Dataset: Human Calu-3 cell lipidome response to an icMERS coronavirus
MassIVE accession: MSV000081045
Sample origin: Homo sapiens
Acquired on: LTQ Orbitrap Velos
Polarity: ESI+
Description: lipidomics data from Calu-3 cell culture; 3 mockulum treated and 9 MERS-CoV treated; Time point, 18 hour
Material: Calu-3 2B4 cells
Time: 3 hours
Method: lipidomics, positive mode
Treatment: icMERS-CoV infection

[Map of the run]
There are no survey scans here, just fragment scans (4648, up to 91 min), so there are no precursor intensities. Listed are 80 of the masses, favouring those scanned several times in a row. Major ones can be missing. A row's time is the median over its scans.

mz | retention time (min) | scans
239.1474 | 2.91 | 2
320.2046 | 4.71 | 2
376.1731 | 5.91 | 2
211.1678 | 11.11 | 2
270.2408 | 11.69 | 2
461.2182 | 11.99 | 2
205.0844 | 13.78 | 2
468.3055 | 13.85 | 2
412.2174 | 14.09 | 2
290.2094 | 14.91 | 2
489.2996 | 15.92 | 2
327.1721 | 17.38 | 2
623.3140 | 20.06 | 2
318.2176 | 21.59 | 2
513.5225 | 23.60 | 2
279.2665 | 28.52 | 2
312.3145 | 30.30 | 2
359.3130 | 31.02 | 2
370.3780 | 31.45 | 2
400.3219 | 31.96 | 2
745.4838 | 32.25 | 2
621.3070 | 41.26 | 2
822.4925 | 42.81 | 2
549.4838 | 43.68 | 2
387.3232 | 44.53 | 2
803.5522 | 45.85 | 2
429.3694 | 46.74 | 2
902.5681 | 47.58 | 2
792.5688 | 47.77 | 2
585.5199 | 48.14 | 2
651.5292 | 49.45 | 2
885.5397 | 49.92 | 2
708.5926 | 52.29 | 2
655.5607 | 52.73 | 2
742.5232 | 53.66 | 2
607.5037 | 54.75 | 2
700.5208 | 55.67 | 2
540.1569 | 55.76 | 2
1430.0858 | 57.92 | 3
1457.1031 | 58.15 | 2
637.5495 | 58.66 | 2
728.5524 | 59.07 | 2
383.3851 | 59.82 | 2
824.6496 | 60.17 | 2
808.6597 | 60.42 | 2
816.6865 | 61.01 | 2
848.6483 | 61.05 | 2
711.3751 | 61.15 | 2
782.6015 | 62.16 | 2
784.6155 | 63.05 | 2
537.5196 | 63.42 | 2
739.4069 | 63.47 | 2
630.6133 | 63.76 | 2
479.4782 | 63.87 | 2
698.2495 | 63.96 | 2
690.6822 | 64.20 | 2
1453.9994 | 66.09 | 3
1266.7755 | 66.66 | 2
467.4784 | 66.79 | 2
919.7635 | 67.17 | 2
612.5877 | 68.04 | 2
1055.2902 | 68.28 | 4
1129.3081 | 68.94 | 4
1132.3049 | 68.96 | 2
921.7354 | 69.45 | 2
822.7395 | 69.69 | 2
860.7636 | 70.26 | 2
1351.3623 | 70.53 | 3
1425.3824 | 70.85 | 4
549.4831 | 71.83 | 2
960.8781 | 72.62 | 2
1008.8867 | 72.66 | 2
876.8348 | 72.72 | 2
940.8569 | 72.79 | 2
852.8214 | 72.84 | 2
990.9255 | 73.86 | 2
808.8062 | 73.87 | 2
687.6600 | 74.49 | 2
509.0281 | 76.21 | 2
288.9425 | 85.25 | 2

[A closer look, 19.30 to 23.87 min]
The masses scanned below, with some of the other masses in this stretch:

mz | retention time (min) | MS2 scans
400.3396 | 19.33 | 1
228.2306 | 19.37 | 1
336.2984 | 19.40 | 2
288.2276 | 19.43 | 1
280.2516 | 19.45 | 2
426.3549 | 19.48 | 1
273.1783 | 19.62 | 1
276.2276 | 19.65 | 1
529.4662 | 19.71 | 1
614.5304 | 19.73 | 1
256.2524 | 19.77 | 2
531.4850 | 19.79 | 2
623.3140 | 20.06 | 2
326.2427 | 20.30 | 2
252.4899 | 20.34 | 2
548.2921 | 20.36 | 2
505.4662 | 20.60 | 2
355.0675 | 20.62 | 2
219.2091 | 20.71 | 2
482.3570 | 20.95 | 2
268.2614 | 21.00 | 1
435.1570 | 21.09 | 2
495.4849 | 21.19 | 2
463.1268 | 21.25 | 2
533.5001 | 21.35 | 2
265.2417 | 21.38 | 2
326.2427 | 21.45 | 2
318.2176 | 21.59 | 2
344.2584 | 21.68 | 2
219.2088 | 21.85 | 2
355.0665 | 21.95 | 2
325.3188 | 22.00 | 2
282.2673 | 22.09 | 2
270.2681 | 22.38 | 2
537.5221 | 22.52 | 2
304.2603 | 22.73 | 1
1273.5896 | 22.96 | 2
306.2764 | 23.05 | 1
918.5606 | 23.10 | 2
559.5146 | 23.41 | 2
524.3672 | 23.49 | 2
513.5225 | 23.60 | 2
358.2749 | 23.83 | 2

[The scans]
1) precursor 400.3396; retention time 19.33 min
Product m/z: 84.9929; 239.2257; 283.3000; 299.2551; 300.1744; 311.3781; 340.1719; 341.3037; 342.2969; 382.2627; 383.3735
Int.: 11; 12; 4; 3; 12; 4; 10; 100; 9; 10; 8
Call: Tentative composition C23H46NO4+. This scan alone may not settle the call.

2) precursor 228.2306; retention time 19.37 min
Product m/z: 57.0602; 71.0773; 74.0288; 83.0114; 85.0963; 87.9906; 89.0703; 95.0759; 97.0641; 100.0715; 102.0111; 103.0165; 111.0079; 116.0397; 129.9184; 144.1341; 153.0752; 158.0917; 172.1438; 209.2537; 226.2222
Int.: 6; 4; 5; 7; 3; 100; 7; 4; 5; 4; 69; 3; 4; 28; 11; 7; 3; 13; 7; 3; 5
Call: Tentative composition C14H30NO+. This scan alone may not settle the call.

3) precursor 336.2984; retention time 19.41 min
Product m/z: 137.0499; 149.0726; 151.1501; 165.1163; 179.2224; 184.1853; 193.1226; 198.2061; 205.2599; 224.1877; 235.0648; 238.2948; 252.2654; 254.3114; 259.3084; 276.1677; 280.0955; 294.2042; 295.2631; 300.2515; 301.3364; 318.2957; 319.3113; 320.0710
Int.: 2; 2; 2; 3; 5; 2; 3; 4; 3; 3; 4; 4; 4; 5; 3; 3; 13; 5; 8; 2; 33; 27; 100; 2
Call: Tentative composition C20H38N3O+. This scan alone may not settle the call. Some main peaks are unassigned, so the spectrum may be mixed.

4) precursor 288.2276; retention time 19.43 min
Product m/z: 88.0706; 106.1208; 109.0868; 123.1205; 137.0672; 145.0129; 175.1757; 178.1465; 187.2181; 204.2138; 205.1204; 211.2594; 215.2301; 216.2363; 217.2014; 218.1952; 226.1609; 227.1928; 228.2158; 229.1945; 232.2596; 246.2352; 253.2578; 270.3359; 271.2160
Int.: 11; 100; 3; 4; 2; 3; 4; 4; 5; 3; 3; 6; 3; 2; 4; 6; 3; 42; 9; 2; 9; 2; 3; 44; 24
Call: Tentative composition C17H31NNaO+. This ion alone may not settle the call. Some main peaks are unassigned, so the spectrum may be mixed.

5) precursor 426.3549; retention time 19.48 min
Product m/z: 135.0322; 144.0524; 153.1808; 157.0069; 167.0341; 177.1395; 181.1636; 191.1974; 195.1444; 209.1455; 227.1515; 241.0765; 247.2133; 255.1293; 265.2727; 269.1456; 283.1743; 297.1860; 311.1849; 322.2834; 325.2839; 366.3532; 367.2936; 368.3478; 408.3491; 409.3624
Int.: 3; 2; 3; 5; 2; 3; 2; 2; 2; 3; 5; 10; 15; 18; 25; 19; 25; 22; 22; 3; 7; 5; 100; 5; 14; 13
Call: Tentative composition C25H48NO4+. This scan alone may not settle the call. Some main peaks are unassigned, so the spectrum may be mixed.

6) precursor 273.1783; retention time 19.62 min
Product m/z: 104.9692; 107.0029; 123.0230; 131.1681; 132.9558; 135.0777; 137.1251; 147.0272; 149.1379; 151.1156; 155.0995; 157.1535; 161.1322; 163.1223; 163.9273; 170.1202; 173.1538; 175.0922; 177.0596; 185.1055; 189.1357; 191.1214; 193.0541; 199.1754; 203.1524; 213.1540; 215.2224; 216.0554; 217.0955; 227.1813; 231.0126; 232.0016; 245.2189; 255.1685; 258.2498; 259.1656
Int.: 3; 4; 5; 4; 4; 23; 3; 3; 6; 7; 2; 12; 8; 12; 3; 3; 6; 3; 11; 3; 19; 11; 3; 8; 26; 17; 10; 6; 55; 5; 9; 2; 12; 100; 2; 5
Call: Precursor loses H2O to 255.1685. Tentative composition C13H25N2O4+.

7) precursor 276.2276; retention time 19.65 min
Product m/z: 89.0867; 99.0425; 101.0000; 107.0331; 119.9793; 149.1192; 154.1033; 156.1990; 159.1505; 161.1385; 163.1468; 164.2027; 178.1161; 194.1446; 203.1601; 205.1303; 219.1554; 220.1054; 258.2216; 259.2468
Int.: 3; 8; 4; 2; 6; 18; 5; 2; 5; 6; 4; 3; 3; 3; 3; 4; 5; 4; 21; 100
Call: The ion is C16H31NNaO+. This ion alone may not settle the call.

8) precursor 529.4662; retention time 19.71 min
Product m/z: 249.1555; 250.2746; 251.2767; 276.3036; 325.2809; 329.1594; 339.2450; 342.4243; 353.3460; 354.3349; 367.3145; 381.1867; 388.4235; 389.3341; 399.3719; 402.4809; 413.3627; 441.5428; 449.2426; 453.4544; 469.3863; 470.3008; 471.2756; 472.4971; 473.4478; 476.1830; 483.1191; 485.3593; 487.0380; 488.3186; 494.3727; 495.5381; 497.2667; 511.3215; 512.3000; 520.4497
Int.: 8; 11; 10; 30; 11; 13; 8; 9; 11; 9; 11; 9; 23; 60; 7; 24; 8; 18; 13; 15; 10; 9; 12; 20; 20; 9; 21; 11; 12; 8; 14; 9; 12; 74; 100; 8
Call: Tentative composition C32H62N2NaO2+. This ion alone may not settle the call. Some main peaks are unassigned, so the spectrum may be mixed.

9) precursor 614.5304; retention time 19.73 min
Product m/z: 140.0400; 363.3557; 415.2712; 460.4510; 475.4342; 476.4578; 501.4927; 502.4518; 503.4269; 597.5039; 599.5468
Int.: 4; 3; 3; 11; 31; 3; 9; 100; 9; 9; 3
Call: Tentative composition C36H72NO6+. This scan alone may not settle the call. Some main peaks are unassigned, so the spectrum may be mixed.

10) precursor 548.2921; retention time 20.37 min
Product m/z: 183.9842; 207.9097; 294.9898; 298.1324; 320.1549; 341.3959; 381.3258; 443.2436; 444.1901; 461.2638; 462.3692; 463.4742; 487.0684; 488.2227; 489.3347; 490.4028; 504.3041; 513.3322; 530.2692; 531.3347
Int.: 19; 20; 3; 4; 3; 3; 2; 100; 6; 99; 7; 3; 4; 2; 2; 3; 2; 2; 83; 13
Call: The ion is C24H48NNaO9P+. This scan alone may not settle the call.

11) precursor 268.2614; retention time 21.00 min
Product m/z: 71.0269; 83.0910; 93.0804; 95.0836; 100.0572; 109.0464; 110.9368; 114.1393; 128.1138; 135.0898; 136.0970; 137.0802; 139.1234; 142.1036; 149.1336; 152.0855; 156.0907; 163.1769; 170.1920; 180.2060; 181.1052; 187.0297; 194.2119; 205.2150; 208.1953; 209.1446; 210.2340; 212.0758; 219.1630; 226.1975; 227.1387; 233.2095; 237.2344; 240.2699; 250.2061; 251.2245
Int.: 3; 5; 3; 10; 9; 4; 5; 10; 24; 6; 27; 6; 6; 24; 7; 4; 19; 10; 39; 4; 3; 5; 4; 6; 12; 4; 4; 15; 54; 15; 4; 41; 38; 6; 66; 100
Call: Tentative composition C17H34NO+. Some main peaks are unassigned, so the spectrum may be mixed.

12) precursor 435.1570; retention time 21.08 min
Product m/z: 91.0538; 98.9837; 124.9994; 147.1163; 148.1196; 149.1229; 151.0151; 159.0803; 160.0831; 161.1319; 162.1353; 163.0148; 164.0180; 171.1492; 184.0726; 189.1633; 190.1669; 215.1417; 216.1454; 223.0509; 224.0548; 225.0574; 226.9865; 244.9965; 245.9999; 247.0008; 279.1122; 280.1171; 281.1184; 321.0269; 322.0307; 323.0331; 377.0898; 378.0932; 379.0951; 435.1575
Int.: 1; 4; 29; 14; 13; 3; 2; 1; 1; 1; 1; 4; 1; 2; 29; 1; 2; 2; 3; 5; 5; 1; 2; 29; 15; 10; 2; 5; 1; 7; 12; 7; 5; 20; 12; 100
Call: Precursor loses C4H8 to 379.0951. By mass alone: 171.1492 C9H19N2O+, 147.1163 C11H15+. No formula scored well. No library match.

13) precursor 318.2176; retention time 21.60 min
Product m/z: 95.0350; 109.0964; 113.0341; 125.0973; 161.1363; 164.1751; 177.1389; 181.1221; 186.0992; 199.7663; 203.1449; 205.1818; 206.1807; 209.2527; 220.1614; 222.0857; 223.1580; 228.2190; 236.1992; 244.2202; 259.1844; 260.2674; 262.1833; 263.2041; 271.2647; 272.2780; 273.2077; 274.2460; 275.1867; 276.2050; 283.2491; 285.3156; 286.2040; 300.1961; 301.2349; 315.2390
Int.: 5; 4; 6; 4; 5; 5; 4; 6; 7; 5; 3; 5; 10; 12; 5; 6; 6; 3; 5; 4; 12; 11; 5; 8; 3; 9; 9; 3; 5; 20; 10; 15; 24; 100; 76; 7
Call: By mass alone: 113.0341 C4H5N2O2+, 95.0350 C3H3N4+. No formula scored well. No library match.

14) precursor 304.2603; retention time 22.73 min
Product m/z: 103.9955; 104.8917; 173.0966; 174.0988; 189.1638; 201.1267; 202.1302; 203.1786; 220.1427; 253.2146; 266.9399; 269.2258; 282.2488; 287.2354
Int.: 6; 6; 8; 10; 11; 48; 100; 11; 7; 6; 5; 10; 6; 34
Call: Precursor loses NH3 to 287.2354. Tentative composition C18H35NNaO+. This ion alone may not settle the call.

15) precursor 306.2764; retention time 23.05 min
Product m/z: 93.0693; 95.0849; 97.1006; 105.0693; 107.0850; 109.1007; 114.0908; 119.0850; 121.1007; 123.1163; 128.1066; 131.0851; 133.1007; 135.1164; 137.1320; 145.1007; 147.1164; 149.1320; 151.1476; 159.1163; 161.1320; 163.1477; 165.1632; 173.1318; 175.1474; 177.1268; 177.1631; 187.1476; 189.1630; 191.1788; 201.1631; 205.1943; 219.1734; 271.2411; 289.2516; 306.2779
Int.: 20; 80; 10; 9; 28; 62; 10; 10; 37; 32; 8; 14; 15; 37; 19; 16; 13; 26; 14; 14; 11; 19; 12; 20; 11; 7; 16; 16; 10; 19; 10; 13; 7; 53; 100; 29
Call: Precursor loses NH3 to 289.2516, H2O + NH3 to 271.2411. A weak lead: FA 20:3 amide, C20H35NO, [M+H]+.

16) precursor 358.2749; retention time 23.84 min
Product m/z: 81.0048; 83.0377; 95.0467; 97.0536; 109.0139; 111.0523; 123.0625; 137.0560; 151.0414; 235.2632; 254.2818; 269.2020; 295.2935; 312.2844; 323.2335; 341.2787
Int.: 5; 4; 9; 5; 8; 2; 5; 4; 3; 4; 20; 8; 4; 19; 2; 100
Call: Tentative composition C20H40NO2S+. This scan alone may not settle the call. Some main peaks are unassigned, so the spectrum may be mixed.

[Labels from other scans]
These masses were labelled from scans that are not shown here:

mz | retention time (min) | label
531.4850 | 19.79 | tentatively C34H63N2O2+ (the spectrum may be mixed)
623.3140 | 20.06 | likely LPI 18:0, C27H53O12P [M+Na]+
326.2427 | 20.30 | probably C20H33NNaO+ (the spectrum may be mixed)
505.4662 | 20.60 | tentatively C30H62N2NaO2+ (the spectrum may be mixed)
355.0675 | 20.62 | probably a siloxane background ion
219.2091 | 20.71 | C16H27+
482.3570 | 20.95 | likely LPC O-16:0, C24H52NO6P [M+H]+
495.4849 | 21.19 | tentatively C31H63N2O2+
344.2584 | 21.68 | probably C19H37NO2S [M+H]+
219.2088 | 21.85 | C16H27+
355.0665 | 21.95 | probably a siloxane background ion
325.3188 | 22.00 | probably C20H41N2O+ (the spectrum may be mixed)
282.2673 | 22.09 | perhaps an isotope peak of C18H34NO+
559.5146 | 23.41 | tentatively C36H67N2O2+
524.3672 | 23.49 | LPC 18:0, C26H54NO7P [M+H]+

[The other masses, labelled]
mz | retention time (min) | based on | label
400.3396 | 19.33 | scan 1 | tentatively C23H46NO4+
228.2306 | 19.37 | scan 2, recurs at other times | tentatively C14H30NO+ (perhaps background, or a peak's tail)
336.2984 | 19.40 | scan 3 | tentatively C20H38N3O+ (the spectrum may be mixed)
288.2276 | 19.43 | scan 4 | tentatively C17H31NNaO+ (the spectrum may be mixed)
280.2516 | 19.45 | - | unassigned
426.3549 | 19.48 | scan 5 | tentatively C25H48NO4+ (the spectrum may be mixed)
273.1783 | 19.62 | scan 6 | tentatively C13H25N2O4+
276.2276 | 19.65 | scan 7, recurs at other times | probably C16H31NNaO+ (perhaps background, or a peak's tail)
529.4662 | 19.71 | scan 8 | tentatively C32H62N2NaO2+ (the spectrum may be mixed)
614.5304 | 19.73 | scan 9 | tentatively C36H72NO6+ (the spectrum may be mixed)
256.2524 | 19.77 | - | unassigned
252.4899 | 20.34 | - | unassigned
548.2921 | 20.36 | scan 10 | probably C24H48NNaO9P+
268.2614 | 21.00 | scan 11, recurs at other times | tentatively C17H34NO+ (the spectrum may be mixed) (perhaps background, or a peak's tail)
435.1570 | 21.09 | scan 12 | unassigned
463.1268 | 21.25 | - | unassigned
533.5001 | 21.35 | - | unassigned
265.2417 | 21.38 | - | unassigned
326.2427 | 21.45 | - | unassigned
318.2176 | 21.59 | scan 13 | unassigned
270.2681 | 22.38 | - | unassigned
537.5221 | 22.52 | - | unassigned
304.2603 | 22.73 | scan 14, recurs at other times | tentatively C18H35NNaO+ (perhaps background, or a peak's tail)
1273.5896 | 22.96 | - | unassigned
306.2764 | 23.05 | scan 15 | tentatively FA 20:3 amide, C20H35NO [M+H]+
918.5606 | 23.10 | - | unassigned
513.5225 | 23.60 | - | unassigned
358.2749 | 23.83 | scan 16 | tentatively C20H40NO2S+ (the spectrum may be mixed)